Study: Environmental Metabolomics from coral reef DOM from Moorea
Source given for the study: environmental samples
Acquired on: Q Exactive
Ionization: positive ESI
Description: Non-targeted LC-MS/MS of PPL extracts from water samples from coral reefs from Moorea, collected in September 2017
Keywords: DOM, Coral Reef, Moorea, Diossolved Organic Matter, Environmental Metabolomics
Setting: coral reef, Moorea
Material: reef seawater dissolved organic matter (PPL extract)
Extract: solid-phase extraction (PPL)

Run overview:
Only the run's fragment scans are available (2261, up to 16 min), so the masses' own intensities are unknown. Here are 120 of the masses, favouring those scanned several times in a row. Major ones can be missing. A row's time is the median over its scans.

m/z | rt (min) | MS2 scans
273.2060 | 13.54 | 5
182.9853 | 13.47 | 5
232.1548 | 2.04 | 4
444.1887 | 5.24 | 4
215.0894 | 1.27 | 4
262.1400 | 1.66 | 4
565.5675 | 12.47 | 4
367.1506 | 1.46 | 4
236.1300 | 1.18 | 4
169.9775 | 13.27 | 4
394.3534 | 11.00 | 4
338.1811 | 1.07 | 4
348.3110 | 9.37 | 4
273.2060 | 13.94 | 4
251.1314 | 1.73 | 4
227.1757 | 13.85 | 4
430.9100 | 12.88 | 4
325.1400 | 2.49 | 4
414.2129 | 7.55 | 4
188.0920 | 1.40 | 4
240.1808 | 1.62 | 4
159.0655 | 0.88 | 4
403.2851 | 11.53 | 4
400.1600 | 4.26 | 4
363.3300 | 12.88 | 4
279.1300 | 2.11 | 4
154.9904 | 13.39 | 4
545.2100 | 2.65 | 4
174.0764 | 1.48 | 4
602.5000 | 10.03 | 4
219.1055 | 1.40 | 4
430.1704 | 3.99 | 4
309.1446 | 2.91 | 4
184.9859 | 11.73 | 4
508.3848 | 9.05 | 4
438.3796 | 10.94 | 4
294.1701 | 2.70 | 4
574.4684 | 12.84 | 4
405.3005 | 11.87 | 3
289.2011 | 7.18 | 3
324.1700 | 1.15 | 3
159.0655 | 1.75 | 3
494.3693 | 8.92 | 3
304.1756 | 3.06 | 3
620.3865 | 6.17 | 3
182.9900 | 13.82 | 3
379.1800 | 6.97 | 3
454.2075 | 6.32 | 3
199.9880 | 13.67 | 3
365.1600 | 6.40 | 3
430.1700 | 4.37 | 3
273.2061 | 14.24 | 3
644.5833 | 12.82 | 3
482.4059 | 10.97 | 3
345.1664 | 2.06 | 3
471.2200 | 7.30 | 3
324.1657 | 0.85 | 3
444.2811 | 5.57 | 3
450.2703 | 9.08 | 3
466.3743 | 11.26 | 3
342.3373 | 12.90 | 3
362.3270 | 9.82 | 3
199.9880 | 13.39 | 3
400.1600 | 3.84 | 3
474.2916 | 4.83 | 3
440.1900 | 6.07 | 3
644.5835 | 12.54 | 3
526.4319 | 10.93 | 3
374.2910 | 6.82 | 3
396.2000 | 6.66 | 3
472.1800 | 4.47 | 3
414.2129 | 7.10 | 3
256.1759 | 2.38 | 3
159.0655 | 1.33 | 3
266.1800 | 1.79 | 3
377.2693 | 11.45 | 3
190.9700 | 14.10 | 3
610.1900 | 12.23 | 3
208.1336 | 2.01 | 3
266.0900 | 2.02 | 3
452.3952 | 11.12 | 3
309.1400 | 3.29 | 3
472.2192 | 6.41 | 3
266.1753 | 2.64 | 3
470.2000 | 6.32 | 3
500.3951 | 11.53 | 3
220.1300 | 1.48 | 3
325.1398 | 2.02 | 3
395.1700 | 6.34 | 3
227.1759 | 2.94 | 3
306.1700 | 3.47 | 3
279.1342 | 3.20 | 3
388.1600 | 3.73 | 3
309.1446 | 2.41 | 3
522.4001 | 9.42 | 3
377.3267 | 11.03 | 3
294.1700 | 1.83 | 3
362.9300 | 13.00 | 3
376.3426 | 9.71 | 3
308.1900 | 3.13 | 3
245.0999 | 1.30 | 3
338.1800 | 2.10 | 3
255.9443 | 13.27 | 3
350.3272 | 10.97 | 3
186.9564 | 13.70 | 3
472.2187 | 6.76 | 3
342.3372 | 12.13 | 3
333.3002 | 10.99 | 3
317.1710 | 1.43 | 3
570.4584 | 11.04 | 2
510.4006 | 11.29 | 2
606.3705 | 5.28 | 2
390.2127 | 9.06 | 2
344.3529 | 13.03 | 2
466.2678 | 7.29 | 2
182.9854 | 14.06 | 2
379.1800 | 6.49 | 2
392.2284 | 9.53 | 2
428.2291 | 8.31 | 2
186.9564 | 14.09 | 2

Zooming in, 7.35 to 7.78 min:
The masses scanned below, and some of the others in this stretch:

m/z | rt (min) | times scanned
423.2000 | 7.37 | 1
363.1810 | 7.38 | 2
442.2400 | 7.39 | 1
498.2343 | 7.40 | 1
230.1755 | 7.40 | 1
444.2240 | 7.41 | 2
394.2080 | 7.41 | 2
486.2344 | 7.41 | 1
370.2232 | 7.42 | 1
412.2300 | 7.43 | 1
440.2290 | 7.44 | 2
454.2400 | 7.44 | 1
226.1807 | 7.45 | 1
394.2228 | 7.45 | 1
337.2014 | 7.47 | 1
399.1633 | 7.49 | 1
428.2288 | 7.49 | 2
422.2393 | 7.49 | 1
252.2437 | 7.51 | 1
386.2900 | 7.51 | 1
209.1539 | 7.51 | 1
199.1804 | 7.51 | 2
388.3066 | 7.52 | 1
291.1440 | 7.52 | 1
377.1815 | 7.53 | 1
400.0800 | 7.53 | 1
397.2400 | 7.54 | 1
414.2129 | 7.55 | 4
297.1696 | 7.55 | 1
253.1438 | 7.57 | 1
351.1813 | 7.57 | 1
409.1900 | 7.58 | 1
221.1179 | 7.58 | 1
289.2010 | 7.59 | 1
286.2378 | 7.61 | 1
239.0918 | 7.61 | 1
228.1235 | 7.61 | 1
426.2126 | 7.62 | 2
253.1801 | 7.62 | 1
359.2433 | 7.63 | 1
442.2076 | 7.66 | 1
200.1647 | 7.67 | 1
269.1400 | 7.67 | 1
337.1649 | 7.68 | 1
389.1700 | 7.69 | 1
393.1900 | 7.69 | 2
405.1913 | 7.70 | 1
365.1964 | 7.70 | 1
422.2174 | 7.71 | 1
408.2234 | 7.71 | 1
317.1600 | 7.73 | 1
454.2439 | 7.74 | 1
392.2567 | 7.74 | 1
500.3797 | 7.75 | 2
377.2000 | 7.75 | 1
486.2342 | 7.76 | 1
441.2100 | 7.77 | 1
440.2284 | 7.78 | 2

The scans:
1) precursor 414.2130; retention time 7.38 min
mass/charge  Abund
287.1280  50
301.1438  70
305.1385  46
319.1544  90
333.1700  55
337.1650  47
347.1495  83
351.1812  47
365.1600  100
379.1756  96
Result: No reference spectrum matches. No formula scored well. Mass differences fit H2O + NH3 to 379.1756.

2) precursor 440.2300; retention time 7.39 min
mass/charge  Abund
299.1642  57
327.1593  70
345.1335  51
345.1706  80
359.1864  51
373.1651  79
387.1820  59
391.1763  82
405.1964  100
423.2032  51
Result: Ion formula C22H34NO8+; adduct and structure open. Estimated probability 1.00.
Annotated peaks:
423.2032: C22H31O8+ loss of NH3
391.1763: C21H27O7+
387.1820: C22H27O6+ loss of 2 H2O + NH3
373.1651: C21H25O6+
359.1864: C21H27O5+
345.1706: C20H25O5+
345.1335: C19H21O6+
327.1593: C20H23O4+
299.1642: C19H23O3+

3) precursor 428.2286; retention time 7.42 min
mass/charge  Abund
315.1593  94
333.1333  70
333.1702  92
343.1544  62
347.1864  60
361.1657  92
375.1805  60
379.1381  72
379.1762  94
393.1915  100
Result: Ion C21H34NO8+, likely [M+NH4]+ of C21H30O8; structure open. Estimated probability 0.96.
Annotated peaks:
393.1915: C21H29O7+ loss of H2O + NH3
379.1762: C20H27O7+
375.1805: C21H27O6+ loss of 2 H2O + NH3
361.1657: C20H25O6+
347.1864: C20H27O5+
343.1544: C20H23O5+
333.1702: C19H25O5+
333.1333: C18H21O6+
315.1593: C19H23O4+

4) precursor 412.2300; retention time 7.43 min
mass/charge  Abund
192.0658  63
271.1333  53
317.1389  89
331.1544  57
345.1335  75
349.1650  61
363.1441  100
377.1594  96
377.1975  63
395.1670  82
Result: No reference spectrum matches. No formula scored well.

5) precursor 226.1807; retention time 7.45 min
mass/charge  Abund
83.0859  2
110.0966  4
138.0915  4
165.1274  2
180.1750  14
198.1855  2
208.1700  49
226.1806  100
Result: Ion C13H24NO2+, likely [M+H]+ of C13H23NO2; structure open. Estimated probability 0.87.
Annotated peaks:
226.1806: C13H24NO2+ precursor
208.1700: C13H22NO+ loss of H2O
198.1855: C12H24NO+ loss of CO
180.1750: C12H22N+ loss of CH2O2
138.0915: C8H12NO+ loss of C5H12O
110.0966: C7H12N+

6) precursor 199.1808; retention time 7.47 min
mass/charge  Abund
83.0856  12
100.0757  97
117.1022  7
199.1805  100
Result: Ion C11H23N2O+, likely [M+H]+ of C11H22N2O; structure open. Estimated probability 0.93.
Possible structures for C11H22N2O [M+H]+ (probability):
O=CNCCCCNC1CCCCC1 (in silico) (0.07)
N-[3-(cyclohexylamino)propyl]acetamide, CC(=O)NCCCNC1CCCCC1 (in silico) (0.04)
5-(cyclohexylamino)pentanamide, NC(=O)CCCCNC1CCCCC1 (0.04)
something else (0.85)
Annotated peaks:
199.1805: C11H23N2O+ precursor
117.1022: C5H13N2O+ loss of C6H10
100.0757: C5H10NO+ loss of C6H13N
83.0856: C6H11+

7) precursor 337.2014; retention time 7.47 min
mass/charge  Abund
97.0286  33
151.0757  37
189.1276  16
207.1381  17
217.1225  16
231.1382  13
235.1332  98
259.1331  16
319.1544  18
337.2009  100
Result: Ion formula C19H29O5+; adduct and structure open. Estimated probability 1.00.
Annotated peaks:
337.2009: C19H29O5+ precursor
259.1331: C16H19O3+
235.1332: C14H19O3+
231.1382: C15H19O2+
217.1225: C14H17O2+
207.1381: C13H19O2+
189.1276: C13H17O+
151.0757: C9H11O2+
97.0286: C5H5O2+

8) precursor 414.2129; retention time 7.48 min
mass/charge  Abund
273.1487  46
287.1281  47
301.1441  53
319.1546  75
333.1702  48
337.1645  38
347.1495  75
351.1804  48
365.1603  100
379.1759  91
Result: Ion C20H32NO8+, likely [M+NH4]+ of C20H28O8; structure open. Estimated probability 0.94.
Annotated peaks:
379.1759: C20H27O7+ loss of H2O + NH3
365.1603: C19H25O7+
351.1804: C19H27O6+ loss of CH5NO2
347.1495: C19H23O6+
337.1645: C18H25O6+ loss of C2H7NO2
333.1702: C19H25O5+
319.1546: C18H23O5+
301.1441: C18H21O4+
287.1281: C17H19O4+
273.1487: C17H21O3+

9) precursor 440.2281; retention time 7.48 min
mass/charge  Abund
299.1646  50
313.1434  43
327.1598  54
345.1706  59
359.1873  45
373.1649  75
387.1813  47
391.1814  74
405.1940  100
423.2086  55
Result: Ion C22H34NO8+, likely [M+NH4]+ of C22H30O8; structure open. Estimated probability 0.95.
Annotated peaks:
387.1813: C22H27O6+ loss of 2 H2O + NH3
373.1649: C21H25O6+
359.1873: C21H27O5+
345.1706: C20H25O5+
327.1598: C20H23O4+
313.1434: C19H21O4+
299.1646: C19H23O3+

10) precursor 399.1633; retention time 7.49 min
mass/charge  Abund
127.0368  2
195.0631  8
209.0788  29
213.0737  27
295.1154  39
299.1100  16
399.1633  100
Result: Ion C17H28NaO9+, likely [M+Na]+ of C17H28O9; structure open. Estimated probability 0.99. Likely class: Carboxylic acids and derivatives.
Possible structures for C17H28O9 [M+Na]+ (probability):
COC(=O)CC(C)OC(=O)CC(C)OC(=O)CC(C)OC(=O)CC(C)O (in silico) (0.20)
something else (0.80)
Annotated peaks:
399.1633: C17H28NaO9+ precursor
299.1100: C12H20NaO7+
295.1154: C13H20NaO6+
213.0737: C8H14NaO5+
209.0788: C9H14NaO4+
195.0631: C8H12NaO4+
127.0368: C4H8NaO3+

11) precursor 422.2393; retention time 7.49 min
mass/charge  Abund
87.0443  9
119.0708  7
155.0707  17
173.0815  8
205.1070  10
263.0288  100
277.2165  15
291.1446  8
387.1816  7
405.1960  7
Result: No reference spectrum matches. No formula scored well. Small ions: 155.0707 C8H11O3+, 119.0708 C5H11O3+, 87.0443 C4H7O2+.

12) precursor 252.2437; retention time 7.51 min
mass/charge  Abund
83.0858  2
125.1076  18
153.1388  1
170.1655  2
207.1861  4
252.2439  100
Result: [M+H]+ of C15H29N3; best candidate, uncertain: 2,3-dicyclohexyl-1,1-dimethylguanidine, CN(C)C(=NC1CCCCC1)NC1CCCCC1. Estimated probability 0.51. Likely class: Organonitrogen compounds.
Possible structures for C15H29N3 [M+H]+ (probability):
2,3-dicyclohexyl-1,1-dimethylguanidine, CN(C)C(=NC1CCCCC1)NC1CCCCC1 (0.51)
something else (0.49)
Annotated peaks:
252.2439: C15H30N3+ precursor
207.1861: C13H23N2+ loss of C2H7N
170.1655: C9H20N3+ loss of C6H10
153.1388: C9H17N2+ loss of C6H13N
125.1076: C7H13N2+
83.0858: C6H11+

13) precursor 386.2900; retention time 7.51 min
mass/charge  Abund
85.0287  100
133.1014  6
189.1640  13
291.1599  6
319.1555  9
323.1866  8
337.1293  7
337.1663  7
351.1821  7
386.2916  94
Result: Level 3: CAR 14:1;O | C21H39NO5 | [M+H]+.
Annotated peaks:
386.2916: C21H40NO5+ precursor
189.1640: C14H21+
133.1014: C10H13+
85.0287: C4H5O2+

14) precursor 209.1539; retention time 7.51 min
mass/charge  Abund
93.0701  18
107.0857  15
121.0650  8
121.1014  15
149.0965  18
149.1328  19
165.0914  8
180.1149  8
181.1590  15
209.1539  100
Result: Ion formula C13H21O2+; adduct and structure open. Estimated probability 1.00.
Annotated peaks:
209.1539: C13H21O2+ precursor
181.1590: C12H21O+ loss of CO
180.1149: C11H16O2+•
165.0914: C10H13O2+ loss of C3H8
149.1328: C11H17+ loss of C2H4O2
149.0965: C10H13O+ loss of C3H8O
121.1014: C9H13+ loss of C4H8O2
121.0650: C8H9O+ loss of C5H12O
107.0857: C8H11+
93.0701: C7H9+

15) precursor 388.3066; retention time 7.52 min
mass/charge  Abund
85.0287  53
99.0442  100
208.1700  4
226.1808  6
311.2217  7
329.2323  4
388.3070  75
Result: [M+H]+ of CAR 14:0;O, C21H41NO5 (rule-based lipid annotation).
Annotated peaks:
388.3070: C21H42NO5+ precursor
311.2217: C18H31O4+
226.1808: C13H24NO2+
99.0442: C5H7O2+
85.0287: C4H5O2+

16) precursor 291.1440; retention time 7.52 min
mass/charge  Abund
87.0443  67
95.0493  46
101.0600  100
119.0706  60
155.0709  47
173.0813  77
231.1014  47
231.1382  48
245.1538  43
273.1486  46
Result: Ion C13H23O7+, likely [M+H]+ of C13H22O7; structure open. Estimated probability 0.89.
Annotated peaks:
173.0813: C8H13O4+
155.0709: C8H11O3+
119.0706: C5H11O3+
101.0600: C5H9O2+
95.0493: C6H7O+
87.0443: C4H7O2+

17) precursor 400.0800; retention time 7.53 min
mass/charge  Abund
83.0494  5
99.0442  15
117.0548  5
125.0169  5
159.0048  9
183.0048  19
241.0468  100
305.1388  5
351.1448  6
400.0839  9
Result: Formula only (level 4): C16H18FN3O4S2, [M+H]+.
Annotated peaks:
400.0839: C16H19FN3O4S2+ precursor
241.0468: C10H13N2OS2+
183.0048: C7H7N2S2+
159.0048: C5H7N2S2+
125.0169: C5H5N2S+
117.0548: C5H9O3+
99.0442: C5H7O2+
83.0494: C5H7O+

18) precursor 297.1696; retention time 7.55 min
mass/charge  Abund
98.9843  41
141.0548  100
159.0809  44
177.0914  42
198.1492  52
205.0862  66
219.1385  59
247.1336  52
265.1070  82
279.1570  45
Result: Ion formula C16H25O5+; adduct and structure open. Estimated probability 0.91.
Annotated peaks:
247.1336: C15H19O3+
219.1385: C14H19O2+ loss of C2H6O3
177.0914: C11H13O2+
159.0809: C11H11O+
141.0548: C7H9O3+

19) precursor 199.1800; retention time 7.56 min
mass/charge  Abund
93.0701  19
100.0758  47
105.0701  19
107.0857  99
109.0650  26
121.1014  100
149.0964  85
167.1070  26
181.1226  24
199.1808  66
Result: Ion C11H23N2O+, likely [M+H]+ of C11H22N2O; structure open. Estimated probability 0.87.
Annotated peaks:
199.1808: C11H23N2O+ precursor
121.1014: C9H13+
109.0650: C7H9O+
107.0857: C8H11+
105.0701: C8H9+
100.0758: C5H10NO+ loss of C6H13N
93.0701: C7H9+

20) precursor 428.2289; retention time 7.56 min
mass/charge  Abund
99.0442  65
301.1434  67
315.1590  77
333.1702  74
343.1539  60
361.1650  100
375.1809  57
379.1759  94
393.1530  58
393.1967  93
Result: Ion C21H34NO8+, likely [M+NH4]+ of C21H30O8; structure open. Estimated probability 0.94.
Annotated peaks:
379.1759: C20H27O7+
375.1809: C21H27O6+ loss of 2 H2O + NH3
361.1650: C20H25O6+
343.1539: C20H23O5+
333.1702: C19H25O5+
315.1590: C19H23O4+
301.1434: C18H21O4+
99.0442: C5H7O2+

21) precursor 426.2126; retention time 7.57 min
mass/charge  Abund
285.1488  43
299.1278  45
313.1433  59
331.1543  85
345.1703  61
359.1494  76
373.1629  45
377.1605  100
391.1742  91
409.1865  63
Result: Ion C21H32NO8+, likely [M+NH4]+ of C21H28O8; structure open. Estimated probability 0.95.
Annotated peaks:
409.1865: C21H29O8+ loss of NH3
391.1742: C21H27O7+ loss of H2O + NH3
377.1605: C20H25O7+
359.1494: C20H23O6+
345.1703: C20H25O5+
331.1543: C19H23O5+
313.1433: C19H21O4+
299.1278: C18H19O4+
285.1488: C18H21O3+

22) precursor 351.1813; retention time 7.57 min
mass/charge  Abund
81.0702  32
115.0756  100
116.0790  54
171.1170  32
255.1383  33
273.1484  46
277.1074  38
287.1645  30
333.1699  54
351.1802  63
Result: Ion formula C19H27O6+; adduct and structure open. Estimated probability 0.99.
Annotated peaks:
351.1802: C19H27O6+ precursor
333.1699: C19H25O5+ loss of H2O
287.1645: C18H23O3+ loss of CH2O2 + H2O
277.1074: C15H17O5+ loss of C4H10O
273.1484: C17H21O3+ loss of C2H6O3
255.1383: C17H19O2+
171.1170: C13H15+
115.0756: C6H11O2+
81.0702: C6H9+

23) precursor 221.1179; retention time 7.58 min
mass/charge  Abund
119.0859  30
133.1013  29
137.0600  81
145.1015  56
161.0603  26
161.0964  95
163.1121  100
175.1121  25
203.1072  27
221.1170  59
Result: Ion formula C13H17O3+; adduct and structure open. Estimated probability 1.00.
Annotated peaks:
221.1170: C13H17O3+ precursor
203.1072: C13H15O2+ loss of H2O
175.1121: C12H15O+ loss of CH2O2
163.1121: C11H15O+ loss of C2H2O2
161.0964: C11H13O+ loss of C2H4O2
161.0603: C10H9O2+ loss of C3H8O
145.1015: C11H13+ loss of C2H4O3
137.0600: C8H9O2+ loss of C5H8O
133.1013: C10H13+ loss of C3H4O3
119.0859: C9H11+

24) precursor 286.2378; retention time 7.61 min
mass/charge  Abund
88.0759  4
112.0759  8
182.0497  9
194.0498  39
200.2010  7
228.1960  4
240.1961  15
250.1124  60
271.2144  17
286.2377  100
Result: Ion formula probably C16H32NO3+. This scan alone may not settle the call.

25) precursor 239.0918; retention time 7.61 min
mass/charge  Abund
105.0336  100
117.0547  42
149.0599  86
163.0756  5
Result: Ion C12H15O5+, likely [M+H]+ of C12H14O5; structure open. Estimated probability 0.99. Likely class: Benzene and substituted derivatives.
Annotated peaks:
163.0756: C10H11O2+ loss of C2H4O3
149.0599: C9H9O2+ loss of C3H6O3
117.0547: C5H9O3+
105.0336: C7H5O+

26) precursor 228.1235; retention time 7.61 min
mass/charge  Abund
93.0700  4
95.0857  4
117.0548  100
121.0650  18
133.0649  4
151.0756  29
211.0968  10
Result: Ion formula C11H18NO4+; adduct and structure open. Estimated probability 1.00. Likely class: Phenol ethers.
Annotated peaks:
211.0968: C11H15O4+ loss of NH3
151.0756: C9H11O2+ loss of C2H7NO2
133.0649: C9H9O+
121.0650: C8H9O+
117.0548: C5H9O3+
95.0857: C7H11+
93.0700: C7H9+

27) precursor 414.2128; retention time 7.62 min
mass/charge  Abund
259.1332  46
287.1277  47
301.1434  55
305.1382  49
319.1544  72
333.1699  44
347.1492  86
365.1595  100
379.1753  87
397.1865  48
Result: Ion C20H32NO8+, likely [M+NH4]+ of C20H28O8; structure open. Estimated probability 0.98.
Annotated peaks:
397.1865: C20H29O8+ loss of NH3
379.1753: C20H27O7+ loss of H2O + NH3
365.1595: C19H25O7+
347.1492: C19H23O6+
333.1699: C19H25O5+
319.1544: C18H23O5+
305.1382: C17H21O5+
301.1434: C18H21O4+
287.1277: C17H19O4+

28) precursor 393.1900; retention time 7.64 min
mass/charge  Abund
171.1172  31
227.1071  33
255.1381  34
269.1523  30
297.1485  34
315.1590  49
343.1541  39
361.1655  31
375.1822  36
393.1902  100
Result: Ion C21H29O7+, likely [M+H]+ of C21H28O7; structure open. Estimated probability 0.75.
Annotated peaks:
393.1902: C21H29O7+ precursor
375.1822: C21H27O6+ loss of H2O
361.1655: C20H25O6+ loss of CH4O
343.1541: C20H23O5+
315.1590: C19H23O4+ loss of C2H6O3
297.1485: C19H21O3+
255.1381: C17H19O2+
227.1071: C15H15O2+
171.1172: C13H15+

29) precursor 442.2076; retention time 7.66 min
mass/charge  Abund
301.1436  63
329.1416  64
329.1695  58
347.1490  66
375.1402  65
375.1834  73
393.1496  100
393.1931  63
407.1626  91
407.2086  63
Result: Ion formula C21H32NO9+; adduct and structure open. Estimated probability 1.00.
Annotated peaks:
347.1490: C19H23O6+
301.1436: C18H21O4+

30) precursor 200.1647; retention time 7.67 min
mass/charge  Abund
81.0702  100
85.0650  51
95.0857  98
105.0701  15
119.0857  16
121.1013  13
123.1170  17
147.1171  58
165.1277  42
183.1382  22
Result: Ion formula C11H22NO2+; adduct and structure open. Estimated probability 0.96.
Annotated peaks:
183.1382: C11H19O2+ loss of NH3
165.1277: C11H17O+ loss of H2O + NH3
147.1171: C11H15+ loss of 2 H2O + NH3
123.1170: C9H15+ loss of C2H7NO2
121.1013: C9H13+
119.0857: C9H11+
105.0701: C8H9+
95.0857: C7H11+
85.0650: C5H9O+
81.0702: C6H9+

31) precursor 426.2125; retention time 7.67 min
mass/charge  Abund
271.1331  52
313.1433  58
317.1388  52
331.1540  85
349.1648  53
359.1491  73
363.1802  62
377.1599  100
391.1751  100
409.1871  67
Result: Ion C21H32NO8+, likely [M+NH4]+ of C21H28O8; structure open. Estimated probability 0.94.
Annotated peaks:
409.1871: C21H29O8+ loss of NH3
391.1751: C21H27O7+ loss of H2O + NH3
377.1599: C20H25O7+
363.1802: C20H27O6+ loss of CH5NO2
359.1491: C20H23O6+
349.1648: C19H25O6+ loss of C2H7NO2
331.1540: C19H23O5+
317.1388: C18H21O5+
313.1433: C19H21O4+

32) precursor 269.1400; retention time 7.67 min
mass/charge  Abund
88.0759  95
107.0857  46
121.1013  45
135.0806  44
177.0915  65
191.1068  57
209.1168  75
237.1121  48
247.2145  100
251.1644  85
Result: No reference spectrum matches. No formula scored well. Small ions: 135.0806 C9H11O+, 121.1013 C9H13+, 107.0857 C8H11+, 88.0759 C4H10NO+.

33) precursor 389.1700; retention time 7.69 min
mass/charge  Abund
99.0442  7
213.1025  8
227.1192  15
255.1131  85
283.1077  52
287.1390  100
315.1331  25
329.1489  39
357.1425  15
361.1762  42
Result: Ion C20H25N2O6+, likely [M+H]+ of C20H24N2O6; structure open. Estimated probability 0.90.
Annotated peaks:
361.1762: C19H25N2O5+ loss of CO
329.1489: C18H21N2O4+ loss of C2H4O2
315.1331: C17H19N2O4+ loss of C3H6O2
287.1390: C16H19N2O3+
283.1077: C16H15N2O3+
255.1131: C15H15N2O2+
227.1192: C14H15N2O+
213.1025: C13H13N2O+
99.0442: C5H7O2+

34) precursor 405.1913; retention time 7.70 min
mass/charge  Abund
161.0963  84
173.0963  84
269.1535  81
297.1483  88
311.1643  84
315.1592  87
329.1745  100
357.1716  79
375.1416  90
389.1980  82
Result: Ion C22H29O7+, likely [M+H]+ of C22H28O7; structure open. Estimated probability 0.83.
Annotated peaks:
357.1716: C21H25O5+ loss of CH4O2
329.1745: C20H25O4+ loss of C2H4O3
315.1592: C19H23O4+ loss of C3H6O3
311.1643: C20H23O3+ loss of C2H6O4
297.1483: C19H21O3+
269.1535: C18H21O2+
173.0963: C12H13O+
161.0963: C11H13O+

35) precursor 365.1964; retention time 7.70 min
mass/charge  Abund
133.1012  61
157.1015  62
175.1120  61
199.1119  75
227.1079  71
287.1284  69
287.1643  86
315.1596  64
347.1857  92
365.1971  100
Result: Ion formula C20H29O6+; adduct and structure open. Estimated probability 0.99.
Annotated peaks:
365.1971: C20H29O6+ precursor
347.1857: C20H27O5+ loss of H2O
315.1596: C19H23O4+
287.1643: C18H23O3+ loss of C2H6O3
287.1284: C17H19O4+
199.1119: C14H15O+
175.1120: C12H15O+
157.1015: C12H13+
133.1012: C10H13+

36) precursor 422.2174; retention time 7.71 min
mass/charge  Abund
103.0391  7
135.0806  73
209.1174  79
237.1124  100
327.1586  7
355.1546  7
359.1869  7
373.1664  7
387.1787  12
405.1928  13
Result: Elutes with scan 34, and together they fit one molecule, C22H28O7, as [M+H]+ there and [M+NH4]+ here. That would make the ion C22H32NO7+.
Annotated peaks:
405.1928: C22H29O7+ loss of NH3
373.1664: C21H25O6+
359.1869: C21H27O5+ loss of CH5NO2
355.1546: C21H23O5+
327.1586: C20H23O4+
237.1124: C13H17O4+
209.1174: C12H17O3+
135.0806: C9H11O+
103.0391: C4H7O3+

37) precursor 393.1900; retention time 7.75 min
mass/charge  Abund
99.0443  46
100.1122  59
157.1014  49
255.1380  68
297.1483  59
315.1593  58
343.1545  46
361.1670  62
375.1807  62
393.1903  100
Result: Ion C21H29O7+, likely [M+H]+ of C21H28O7; structure open. Estimated probability 0.85.
Annotated peaks:
393.1903: C21H29O7+ precursor
375.1807: C21H27O6+ loss of H2O
343.1545: C20H23O5+
315.1593: C19H23O4+ loss of C2H6O3
297.1483: C19H21O3+
255.1380: C17H19O2+
157.1014: C12H13+
99.0443: C5H7O2+

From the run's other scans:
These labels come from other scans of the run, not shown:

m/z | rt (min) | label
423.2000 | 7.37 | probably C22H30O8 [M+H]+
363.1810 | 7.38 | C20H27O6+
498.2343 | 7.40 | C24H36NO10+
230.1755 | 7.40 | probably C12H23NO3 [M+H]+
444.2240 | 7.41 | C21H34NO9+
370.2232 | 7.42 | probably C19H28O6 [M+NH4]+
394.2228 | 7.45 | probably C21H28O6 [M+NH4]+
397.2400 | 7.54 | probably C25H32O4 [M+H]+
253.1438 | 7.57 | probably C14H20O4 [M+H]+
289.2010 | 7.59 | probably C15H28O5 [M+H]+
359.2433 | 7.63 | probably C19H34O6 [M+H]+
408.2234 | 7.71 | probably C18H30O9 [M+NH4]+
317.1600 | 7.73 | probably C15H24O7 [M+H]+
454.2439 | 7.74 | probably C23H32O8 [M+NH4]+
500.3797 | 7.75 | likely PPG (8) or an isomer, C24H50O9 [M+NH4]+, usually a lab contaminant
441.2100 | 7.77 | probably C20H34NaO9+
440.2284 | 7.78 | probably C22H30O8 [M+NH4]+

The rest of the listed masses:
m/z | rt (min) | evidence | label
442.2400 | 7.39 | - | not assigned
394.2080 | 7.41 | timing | probably [M+NH4]+ of the molecule that gives 399.1633 (C17H28O9)
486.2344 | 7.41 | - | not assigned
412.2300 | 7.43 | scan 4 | not assigned
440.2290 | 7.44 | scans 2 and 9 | probably C22H30O8 [M+NH4]+
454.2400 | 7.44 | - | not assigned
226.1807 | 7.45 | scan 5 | probably C13H23NO2 [M+H]+
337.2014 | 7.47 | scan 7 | C19H29O5+
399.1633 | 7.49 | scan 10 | probably C17H28O9 [M+Na]+
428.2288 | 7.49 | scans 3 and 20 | probably C21H30O8 [M+NH4]+
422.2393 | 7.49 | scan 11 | not assigned
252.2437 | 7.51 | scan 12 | tentatively 2,3-dicyclohexyl-1,1-dimethylguanidine, C15H29N3 [M+H]+, usually a lab contaminant
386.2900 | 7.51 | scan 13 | CAR 14:1;O, C21H39NO5 [M+H]+
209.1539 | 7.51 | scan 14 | C13H21O2+
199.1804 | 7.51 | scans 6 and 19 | probably C11H22N2O [M+H]+
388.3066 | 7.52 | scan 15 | CAR 14:0;O, C21H41NO5 [M+H]+
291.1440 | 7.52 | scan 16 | probably C13H22O7 [M+H]+
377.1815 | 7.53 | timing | probably [M+H]+ of the molecule that gives 399.1633 (C17H28O9)
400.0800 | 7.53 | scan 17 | probably C16H18FN3O4S2 [M+H]+
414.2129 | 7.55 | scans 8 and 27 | probably C20H28O8 [M+NH4]+
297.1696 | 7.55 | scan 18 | C16H25O5+
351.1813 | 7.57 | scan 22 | C19H27O6+
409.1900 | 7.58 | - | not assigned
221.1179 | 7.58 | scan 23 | C13H17O3+
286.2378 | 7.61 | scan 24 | tentatively C16H32NO3+
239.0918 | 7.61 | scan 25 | probably C12H14O5 [M+H]+
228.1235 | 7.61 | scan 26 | C11H18NO4+
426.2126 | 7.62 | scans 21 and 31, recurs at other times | probably C21H28O8 [M+NH4]+ (perhaps background, or a peak's tail)
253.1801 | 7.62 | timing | probably [M+H-2H2O]+ of the molecule that gives 289.2010 (C15H28O5)
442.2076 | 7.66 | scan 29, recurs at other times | C21H32NO9+ (perhaps background, or a peak's tail)
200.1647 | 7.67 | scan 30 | C11H22NO2+
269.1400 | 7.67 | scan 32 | not assigned
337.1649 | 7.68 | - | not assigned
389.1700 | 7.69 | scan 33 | probably C20H24N2O6 [M+H]+
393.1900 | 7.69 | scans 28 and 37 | probably C21H28O7 [M+H]+
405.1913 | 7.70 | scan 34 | probably C22H28O7 [M+H]+
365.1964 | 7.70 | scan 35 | C20H29O6+
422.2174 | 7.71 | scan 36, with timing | probably [M+NH4]+ of the molecule that gives 405.1913 (C22H28O7)
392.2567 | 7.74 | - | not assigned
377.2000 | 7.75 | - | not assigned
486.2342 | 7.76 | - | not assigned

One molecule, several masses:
- At 7.49 min, 3 masses probably come from one molecule, C17H28O9: 399.1633 [M+Na]+, 377.1815 [M+H]+ and 394.2080 [M+NH4]+.
- At 7.59 min, 2 masses probably come from one molecule, C15H28O5: 289.2010 [M+H]+ and 253.1801 [M+H-2H2O]+.
- At 7.70 min, 2 masses probably come from one molecule, C22H28O7: 405.1913 [M+H]+ and 422.2174 [M+NH4]+.